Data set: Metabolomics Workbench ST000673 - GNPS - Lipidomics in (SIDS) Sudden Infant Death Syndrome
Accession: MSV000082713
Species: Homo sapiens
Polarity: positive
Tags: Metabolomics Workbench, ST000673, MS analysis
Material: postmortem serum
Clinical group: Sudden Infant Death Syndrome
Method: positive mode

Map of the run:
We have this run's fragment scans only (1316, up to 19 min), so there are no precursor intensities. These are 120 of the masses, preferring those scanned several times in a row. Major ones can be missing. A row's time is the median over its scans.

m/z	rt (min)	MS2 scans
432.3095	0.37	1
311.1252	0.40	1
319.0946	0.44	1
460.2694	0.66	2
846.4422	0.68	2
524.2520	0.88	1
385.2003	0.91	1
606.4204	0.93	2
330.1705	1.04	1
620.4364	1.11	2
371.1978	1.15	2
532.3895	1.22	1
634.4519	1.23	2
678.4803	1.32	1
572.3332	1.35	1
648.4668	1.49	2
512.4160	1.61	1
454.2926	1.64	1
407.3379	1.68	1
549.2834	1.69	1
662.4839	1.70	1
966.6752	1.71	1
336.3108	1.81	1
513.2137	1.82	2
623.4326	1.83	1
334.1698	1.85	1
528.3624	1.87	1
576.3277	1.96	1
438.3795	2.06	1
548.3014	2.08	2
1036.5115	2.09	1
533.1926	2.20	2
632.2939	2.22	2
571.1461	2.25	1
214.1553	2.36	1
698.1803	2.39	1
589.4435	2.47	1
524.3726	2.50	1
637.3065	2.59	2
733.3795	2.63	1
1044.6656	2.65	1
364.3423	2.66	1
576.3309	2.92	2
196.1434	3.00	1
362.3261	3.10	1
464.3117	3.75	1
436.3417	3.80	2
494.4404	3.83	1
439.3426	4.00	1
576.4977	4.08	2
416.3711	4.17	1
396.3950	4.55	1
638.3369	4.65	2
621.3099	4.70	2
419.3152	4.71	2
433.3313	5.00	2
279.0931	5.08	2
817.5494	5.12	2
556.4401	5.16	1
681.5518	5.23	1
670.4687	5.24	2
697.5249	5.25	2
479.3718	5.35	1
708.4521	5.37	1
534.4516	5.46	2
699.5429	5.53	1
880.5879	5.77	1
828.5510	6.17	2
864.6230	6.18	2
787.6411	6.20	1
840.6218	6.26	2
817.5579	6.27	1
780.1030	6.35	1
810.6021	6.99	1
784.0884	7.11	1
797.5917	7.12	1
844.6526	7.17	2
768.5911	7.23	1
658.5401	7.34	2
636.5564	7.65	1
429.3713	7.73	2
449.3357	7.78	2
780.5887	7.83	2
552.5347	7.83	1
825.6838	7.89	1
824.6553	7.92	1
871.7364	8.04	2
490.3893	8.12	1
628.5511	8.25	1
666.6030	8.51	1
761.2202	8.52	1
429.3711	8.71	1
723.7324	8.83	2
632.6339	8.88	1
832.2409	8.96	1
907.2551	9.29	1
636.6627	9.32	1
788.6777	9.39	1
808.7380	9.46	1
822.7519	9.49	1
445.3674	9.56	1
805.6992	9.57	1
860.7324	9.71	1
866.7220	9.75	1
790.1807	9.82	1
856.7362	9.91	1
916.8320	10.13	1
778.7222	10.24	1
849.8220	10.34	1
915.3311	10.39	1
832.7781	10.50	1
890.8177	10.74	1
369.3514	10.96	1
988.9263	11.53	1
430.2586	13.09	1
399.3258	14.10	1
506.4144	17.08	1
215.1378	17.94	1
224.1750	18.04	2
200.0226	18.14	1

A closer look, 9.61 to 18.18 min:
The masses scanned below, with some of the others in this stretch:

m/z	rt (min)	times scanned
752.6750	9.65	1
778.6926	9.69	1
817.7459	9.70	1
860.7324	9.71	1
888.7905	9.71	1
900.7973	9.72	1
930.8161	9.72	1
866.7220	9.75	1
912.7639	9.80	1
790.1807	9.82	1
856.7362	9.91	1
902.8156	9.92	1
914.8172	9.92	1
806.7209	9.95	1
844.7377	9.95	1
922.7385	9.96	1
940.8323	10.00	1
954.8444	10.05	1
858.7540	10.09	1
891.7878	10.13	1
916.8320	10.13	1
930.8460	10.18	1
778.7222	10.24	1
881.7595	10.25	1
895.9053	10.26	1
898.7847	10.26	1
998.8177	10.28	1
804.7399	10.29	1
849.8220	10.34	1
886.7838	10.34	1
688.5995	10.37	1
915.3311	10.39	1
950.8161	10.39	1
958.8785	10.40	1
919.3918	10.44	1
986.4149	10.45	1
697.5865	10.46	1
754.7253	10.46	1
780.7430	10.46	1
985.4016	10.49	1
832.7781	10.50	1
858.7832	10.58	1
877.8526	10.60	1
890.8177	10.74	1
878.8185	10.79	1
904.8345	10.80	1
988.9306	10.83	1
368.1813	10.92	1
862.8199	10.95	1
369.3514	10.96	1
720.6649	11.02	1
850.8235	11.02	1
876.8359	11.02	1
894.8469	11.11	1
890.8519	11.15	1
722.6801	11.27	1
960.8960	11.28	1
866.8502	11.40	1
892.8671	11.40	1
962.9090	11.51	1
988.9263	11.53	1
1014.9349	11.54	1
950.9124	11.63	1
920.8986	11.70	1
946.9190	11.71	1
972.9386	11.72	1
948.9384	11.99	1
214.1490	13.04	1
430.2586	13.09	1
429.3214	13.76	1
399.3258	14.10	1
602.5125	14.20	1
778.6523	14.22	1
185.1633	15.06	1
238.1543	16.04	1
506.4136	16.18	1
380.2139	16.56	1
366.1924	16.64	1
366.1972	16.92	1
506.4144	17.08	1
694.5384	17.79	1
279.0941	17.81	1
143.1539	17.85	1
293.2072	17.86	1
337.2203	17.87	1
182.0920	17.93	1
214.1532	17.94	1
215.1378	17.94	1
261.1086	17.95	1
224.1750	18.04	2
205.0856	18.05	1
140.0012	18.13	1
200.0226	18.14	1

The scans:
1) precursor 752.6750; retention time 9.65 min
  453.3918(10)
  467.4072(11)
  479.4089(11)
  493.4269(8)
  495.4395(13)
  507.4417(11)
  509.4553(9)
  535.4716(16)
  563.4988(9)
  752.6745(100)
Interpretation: Lipid: TG 43:1 (C46H86O6, [M+NH4]+). Sum composition; the individual chains are not resolved.
Peak formulas, by exact mass:
  453.3918: C28H53O4+
  467.4072: C29H55O4+
  479.4089: C30H55O4+
  493.4269: C31H57O4+
  495.4395: C31H59O4+
  507.4417: C32H59O4+
  509.4553: C32H61O4+
  535.4716: C34H63O4+
  752.6745: C46H90NO6+ (precursor)

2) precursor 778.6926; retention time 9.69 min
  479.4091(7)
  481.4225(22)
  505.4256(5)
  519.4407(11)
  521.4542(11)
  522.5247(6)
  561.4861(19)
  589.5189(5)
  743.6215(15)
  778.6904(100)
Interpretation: The ion is C48H92NO6+. Estimated probability 1.00.
Peak formulas, by exact mass:
  479.4091: C30H55O4+
  481.4225: C30H57O4+
  505.4256: C32H57O4+
  519.4407: C33H59O4+
  521.4542: C33H61O4+
  522.5247: C34H68NO2+
  561.4861: C36H65O4+
  589.5189: C38H69O4+
  778.6904: C48H92NO6+ (precursor)

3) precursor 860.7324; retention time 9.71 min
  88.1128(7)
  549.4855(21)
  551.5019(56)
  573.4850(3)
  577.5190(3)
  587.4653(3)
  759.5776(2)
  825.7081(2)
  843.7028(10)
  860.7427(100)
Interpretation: C53H98NO7+; most likely C53H94O7 as [M+NH4]+. No structure assigned. Estimated probability 0.95.
Peak formulas, by exact mass:
  549.4855: C35H65O4+
  551.5019: C35H67O4+
  573.4850: C37H65O4+
  577.5190: C37H69O4+
  587.4653: C37H63O5+
  843.7028: C53H95O7+ (loss of NH3)
  860.7427: C53H98NO7+ (precursor)

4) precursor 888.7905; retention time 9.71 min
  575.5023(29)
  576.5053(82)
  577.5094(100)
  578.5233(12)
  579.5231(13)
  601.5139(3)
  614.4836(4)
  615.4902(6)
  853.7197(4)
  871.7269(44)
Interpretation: The ion is C56H104NO6+. The selected precursor is its M+2 isotope peak. Estimated probability 0.92.

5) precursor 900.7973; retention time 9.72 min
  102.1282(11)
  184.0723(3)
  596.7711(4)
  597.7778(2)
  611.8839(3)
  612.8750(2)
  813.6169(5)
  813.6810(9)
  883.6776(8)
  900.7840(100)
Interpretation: Best ion formula, uncertain: C57H106NO6+.

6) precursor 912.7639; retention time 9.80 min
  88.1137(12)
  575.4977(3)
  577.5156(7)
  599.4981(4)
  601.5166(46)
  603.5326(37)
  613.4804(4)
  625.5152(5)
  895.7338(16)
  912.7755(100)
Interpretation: Best ion formula, uncertain: C57H102NO7+.
Peak formulas, by exact mass:
  577.5156: C37H69O4+
  601.5166: C39H69O4+
  603.5326: C39H71O4+
  613.4804: C39H65O5+
  895.7338: C57H99O7+ (loss of NH3)
  912.7755: C57H102NO7+ (precursor)

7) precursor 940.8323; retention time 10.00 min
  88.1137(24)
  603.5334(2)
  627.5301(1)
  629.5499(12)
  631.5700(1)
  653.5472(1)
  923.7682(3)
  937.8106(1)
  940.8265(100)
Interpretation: Level 4: C60H110NO6+.
Peak formulas, by exact mass:
  603.5334: C39H71O4+
  629.5499: C41H73O4+
  940.8265: C60H110NO6+ (precursor)

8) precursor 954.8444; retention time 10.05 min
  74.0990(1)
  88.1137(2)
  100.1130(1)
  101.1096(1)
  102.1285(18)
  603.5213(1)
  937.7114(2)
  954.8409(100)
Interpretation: Low-mass fragments fit 102.1285 C6H16N+, 100.1130 C6H14N+.

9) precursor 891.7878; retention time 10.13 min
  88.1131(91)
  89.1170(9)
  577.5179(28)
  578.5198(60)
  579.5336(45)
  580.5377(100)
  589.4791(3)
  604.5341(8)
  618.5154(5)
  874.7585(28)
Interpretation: Neutral losses: NH3 to 874.7585. Low-mass fragments fit 88.1131 C5H14N+.

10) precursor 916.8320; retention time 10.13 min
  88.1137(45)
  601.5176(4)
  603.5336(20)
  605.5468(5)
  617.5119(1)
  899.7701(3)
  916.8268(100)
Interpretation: The ion is C58H110NO6+.

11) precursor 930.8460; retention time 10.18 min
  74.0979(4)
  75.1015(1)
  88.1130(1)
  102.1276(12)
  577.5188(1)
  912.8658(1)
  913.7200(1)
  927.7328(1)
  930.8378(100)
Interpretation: Low-mass fragments fit 102.1276 C6H16N+, 88.1130 C5H14N+.

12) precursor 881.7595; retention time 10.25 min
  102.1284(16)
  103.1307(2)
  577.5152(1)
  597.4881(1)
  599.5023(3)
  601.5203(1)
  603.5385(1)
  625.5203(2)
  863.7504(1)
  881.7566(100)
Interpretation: The ion is C57H101O6+. Another ion of the same compound would help confirm this.

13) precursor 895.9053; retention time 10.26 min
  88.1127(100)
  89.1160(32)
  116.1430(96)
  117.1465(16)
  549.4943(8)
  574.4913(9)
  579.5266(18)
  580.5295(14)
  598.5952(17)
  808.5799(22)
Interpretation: Low-mass fragments fit 116.1430 C7H18N+, 88.1127 C5H14N+.

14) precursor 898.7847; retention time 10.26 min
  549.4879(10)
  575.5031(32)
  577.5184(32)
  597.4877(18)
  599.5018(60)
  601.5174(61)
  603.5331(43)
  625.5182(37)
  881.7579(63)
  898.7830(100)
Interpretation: [M+NH4]+ of TG 54:5, C57H100O6 (rule-based lipid annotation). Only the total of carbons and double bonds is known.
Peak formulas, by exact mass:
  549.4879: C35H65O4+
  575.5031: C37H67O4+
  577.5184: C37H69O4+
  597.4877: C39H65O4+
  599.5018: C39H67O4+
  601.5174: C39H69O4+
  603.5331: C39H71O4+
  625.5182: C41H69O4+
  881.7579: C57H101O6+ (loss of NH3)
  898.7830: C57H104NO6+ (precursor)

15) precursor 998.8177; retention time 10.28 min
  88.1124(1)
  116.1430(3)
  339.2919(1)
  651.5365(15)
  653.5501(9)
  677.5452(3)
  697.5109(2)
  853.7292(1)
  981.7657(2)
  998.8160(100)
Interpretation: Best ion formula, uncertain: C65H108NO6+. Estimated probability 0.83. Likely class: Glycerolipids. A better scan would help confirm this.
Peak formulas, by exact mass:
  651.5365: C43H71O4+
  653.5501: C43H73O4+
  697.5109: C46H67NO4+•
  853.7292: C55H97O6+
  998.8160: C65H108NO6+ (precursor)

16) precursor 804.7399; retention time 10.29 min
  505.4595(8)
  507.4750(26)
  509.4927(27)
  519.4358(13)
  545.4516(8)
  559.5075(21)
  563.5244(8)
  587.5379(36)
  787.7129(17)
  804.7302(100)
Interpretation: Neutral losses: NH3 to 787.7129. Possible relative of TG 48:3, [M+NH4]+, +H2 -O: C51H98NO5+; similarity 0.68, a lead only.

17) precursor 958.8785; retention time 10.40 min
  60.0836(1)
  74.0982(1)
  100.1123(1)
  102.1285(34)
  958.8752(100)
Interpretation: Best ion formula, uncertain: C61H116NO6+. A better scan would help confirm this. Estimated probability 0.73.

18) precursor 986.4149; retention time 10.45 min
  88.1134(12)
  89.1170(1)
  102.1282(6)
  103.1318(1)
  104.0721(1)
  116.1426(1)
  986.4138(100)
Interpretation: Low-mass fragments fit 116.1426 C7H18N+, 102.1282 C6H16N+.

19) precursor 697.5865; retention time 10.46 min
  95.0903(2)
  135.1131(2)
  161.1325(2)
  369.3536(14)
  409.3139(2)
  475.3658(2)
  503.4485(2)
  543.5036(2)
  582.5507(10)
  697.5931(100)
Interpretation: Low-mass fragments fit 161.1325 C12H17+.

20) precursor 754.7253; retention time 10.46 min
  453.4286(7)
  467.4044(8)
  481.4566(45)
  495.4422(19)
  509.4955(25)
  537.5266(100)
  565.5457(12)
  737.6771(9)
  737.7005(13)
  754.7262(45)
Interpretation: C47H96NO5+; most likely C47H92O5 as [M+NH4]+. No structure assigned. Estimated probability 0.92.
Peak formulas, by exact mass:
  453.4286: C29H57O3+
  509.4955: C33H65O3+
  537.5266: C35H69O3+
  737.7005: C47H93O5+ (loss of NH3)
  754.7262: C47H96NO5+ (precursor)

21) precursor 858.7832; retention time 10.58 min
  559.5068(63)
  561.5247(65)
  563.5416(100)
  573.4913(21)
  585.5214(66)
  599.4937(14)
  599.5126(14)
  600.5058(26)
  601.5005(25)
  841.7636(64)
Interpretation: Best ion formula, uncertain: C55H104NO5+.
Peak formulas, by exact mass:
  559.5068: C37H67O3+
  561.5247: C37H69O3+
  563.5416: C37H71O3+
  573.4913: C37H65O4+
  585.5214: C39H69O3+
  841.7636: C55H101O5+ (loss of NH3)

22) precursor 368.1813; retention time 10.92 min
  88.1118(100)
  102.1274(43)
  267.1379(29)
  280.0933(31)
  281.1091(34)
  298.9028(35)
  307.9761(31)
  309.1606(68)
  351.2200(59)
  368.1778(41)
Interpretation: Low-mass fragments fit 102.1274 C6H16N+, 88.1118 C5H14N+.

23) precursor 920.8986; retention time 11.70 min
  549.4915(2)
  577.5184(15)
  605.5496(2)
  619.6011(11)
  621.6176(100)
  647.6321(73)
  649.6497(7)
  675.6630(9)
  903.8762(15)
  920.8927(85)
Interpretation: Neutral losses: NH3 to 903.8762. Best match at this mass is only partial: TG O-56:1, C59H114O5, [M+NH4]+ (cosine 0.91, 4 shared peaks). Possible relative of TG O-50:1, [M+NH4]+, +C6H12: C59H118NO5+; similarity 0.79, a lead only.

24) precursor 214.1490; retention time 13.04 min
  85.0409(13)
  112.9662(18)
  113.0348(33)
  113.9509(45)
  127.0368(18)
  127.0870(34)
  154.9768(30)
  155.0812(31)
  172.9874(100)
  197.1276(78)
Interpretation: Unknown.

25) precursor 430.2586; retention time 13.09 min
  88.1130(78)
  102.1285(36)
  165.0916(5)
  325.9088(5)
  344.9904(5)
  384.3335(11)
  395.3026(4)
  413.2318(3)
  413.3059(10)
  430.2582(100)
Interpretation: Low-mass fragments fit 102.1285 C6H16N+, 88.1130 C5H14N+. Tentative formulas, best first: C25H36NO5+, score 0.46.

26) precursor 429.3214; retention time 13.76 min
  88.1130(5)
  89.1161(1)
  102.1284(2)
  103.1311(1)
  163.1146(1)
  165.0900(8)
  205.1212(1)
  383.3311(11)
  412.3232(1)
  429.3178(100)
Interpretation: Low-mass fragments fit 102.1284 C6H16N+, 88.1130 C5H14N+.

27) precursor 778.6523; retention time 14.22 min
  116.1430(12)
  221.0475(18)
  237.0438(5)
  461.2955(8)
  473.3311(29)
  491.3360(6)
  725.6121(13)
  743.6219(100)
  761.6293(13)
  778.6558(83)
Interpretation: Neutral losses: NH3 to 761.6293. Low-mass fragments fit 116.1430 C7H18N+.

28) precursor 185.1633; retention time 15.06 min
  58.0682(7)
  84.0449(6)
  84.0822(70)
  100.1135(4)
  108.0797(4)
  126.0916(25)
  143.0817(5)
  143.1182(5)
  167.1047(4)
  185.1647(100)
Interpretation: Low-mass fragments fit 143.1182 C7H15N2O+, 126.0916 C7H12NO+.

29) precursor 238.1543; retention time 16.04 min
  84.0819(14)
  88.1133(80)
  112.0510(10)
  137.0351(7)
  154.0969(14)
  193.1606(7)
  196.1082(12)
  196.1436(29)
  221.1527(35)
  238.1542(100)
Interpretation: Best ion formula, uncertain: C12H20N3O2+. Another ion of the same compound would help confirm this. Estimated probability 0.66.
Peak formulas, by exact mass:
  112.0510: C4H6N3O+
  137.0351: C6H5N2O2+
  154.0969: C7H12N3O+ (loss of C5H8O)
  196.1082: C9H14N3O2+ (loss of C3H6)
  196.1436: C10H18N3O+ (loss of C2H2O)
  221.1527: C12H19N3O+•
  238.1542: C12H20N3O2+ (precursor)

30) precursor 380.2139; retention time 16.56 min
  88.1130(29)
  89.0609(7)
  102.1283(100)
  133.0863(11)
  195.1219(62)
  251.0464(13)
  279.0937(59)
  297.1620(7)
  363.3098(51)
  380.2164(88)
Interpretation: Low-mass fragments fit 133.0863 C6H13O3+, 102.1283 C6H16N+, 88.1130 C5H14N+.

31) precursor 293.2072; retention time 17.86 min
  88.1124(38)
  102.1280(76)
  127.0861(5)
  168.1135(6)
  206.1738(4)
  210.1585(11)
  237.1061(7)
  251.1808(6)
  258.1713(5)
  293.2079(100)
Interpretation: Low-mass fragments fit 102.1280 C6H16N+, 88.1124 C5H14N+. Tentative formulas, best first: C13H29N2O5+, score 0.34.

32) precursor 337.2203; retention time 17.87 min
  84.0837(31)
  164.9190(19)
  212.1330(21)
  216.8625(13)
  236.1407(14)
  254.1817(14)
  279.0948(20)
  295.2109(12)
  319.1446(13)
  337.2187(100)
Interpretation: Neutral losses: C2H2O to 295.2109.

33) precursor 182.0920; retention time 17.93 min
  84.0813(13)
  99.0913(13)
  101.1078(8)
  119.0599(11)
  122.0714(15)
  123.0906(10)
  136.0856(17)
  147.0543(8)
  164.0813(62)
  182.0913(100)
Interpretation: C8H12N3O2+; most likely C8H11N3O2 as [M+H]+. No structure assigned. Estimated probability 0.89.
Peak formulas, by exact mass:
  84.0813: C5H10N+ (loss of C3H2N2O2)
  99.0913: C5H11N2+ (loss of C3HNO2)
  119.0599: C7H7N2+ (loss of CH5NO2)
  122.0714: C6H8N3+ (loss of C2H4O2)
  164.0813: C8H10N3O+ (loss of H2O)
  182.0913: C8H12N3O2+ (precursor)

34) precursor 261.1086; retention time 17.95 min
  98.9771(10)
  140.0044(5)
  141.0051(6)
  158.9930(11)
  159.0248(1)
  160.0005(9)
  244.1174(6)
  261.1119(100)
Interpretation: Tentative formulas, best first: C11H21N2OS2+, score 0.10.

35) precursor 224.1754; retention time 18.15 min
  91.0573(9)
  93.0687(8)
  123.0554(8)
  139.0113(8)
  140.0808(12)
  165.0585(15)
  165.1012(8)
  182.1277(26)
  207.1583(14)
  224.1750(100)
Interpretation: Neutral losses: C3H6 to 182.1277, C3H9N to 165.1012.

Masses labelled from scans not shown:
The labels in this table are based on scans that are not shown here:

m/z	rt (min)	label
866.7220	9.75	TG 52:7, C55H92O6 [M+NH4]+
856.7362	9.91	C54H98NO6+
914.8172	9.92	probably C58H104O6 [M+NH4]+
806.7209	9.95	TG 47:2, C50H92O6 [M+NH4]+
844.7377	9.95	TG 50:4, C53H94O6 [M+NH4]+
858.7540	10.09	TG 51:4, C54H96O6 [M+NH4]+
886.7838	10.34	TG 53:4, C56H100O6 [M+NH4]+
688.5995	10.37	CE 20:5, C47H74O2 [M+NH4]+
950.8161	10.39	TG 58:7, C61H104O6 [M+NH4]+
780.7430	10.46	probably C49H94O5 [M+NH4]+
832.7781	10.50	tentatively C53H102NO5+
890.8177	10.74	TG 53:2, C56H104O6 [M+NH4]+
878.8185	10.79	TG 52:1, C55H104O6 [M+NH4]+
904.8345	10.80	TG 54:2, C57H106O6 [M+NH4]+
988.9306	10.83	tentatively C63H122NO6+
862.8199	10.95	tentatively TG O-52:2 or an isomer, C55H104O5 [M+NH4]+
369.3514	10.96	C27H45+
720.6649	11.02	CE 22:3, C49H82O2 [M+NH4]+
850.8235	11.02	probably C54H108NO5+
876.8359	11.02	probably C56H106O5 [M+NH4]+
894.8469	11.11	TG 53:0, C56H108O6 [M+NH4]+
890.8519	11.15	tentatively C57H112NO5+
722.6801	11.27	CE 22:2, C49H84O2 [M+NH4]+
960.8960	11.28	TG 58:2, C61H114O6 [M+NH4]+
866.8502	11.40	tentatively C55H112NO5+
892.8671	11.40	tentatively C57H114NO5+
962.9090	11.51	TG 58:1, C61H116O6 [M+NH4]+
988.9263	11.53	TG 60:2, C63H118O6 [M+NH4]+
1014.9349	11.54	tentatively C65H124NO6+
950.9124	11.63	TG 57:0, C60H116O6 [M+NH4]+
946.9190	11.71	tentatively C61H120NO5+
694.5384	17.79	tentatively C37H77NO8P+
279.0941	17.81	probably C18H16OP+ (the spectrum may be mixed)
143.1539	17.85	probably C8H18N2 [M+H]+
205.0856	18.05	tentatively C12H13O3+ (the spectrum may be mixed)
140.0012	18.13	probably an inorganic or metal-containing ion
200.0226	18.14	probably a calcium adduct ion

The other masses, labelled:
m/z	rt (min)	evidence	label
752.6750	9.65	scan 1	TG 43:1, C46H86O6 [M+NH4]+
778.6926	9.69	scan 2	C48H92NO6+
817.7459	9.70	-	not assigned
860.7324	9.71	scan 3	probably C53H94O7 [M+NH4]+
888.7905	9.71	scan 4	perhaps an isotope peak of C56H104NO6+
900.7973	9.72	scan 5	tentatively C57H106NO6+
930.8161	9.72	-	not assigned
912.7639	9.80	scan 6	tentatively C57H102NO7+
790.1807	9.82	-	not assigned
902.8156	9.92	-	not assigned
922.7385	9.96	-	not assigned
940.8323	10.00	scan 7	C60H110NO6+
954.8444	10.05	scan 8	not assigned
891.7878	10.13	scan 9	not assigned
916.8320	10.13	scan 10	probably C58H110NO6+
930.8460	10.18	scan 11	not assigned
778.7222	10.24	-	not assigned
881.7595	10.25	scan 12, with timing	probably [M+H]+ of the molecule that gives 898.7847 (TG 54:5)
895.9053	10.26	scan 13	not assigned
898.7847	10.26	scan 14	TG 54:5, C57H100O6 [M+NH4]+
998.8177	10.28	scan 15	tentatively C65H108NO6+
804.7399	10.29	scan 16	not assigned
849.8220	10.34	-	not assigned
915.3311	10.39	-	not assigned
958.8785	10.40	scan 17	tentatively C61H116NO6+
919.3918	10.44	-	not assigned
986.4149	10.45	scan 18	not assigned
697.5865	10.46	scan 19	not assigned
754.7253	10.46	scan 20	probably C47H92O5 [M+NH4]+
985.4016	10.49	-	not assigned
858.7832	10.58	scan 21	tentatively C55H104NO5+
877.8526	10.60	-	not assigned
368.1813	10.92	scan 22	not assigned
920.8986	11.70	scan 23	not assigned
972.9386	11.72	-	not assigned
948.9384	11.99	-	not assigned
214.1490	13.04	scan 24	not assigned
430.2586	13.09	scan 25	not assigned
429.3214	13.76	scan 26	not assigned
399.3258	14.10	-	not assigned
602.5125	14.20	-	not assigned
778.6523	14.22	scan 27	not assigned
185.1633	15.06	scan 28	not assigned
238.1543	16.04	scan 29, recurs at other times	tentatively C12H20N3O2+ (perhaps background, or a peak's tail)
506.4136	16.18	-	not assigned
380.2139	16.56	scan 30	not assigned
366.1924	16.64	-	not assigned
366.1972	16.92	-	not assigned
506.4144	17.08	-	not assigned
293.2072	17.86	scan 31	not assigned
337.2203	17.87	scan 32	not assigned
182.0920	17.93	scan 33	probably C8H11N3O2 [M+H]+
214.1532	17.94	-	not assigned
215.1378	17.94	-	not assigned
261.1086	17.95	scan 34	not assigned
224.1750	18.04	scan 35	not assigned

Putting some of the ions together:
- At 10.26 min, 2 masses probably come from one molecule, TG 54:5 (C57H100O6): 898.7847 [M+NH4]+ and 881.7595 [M+H]+.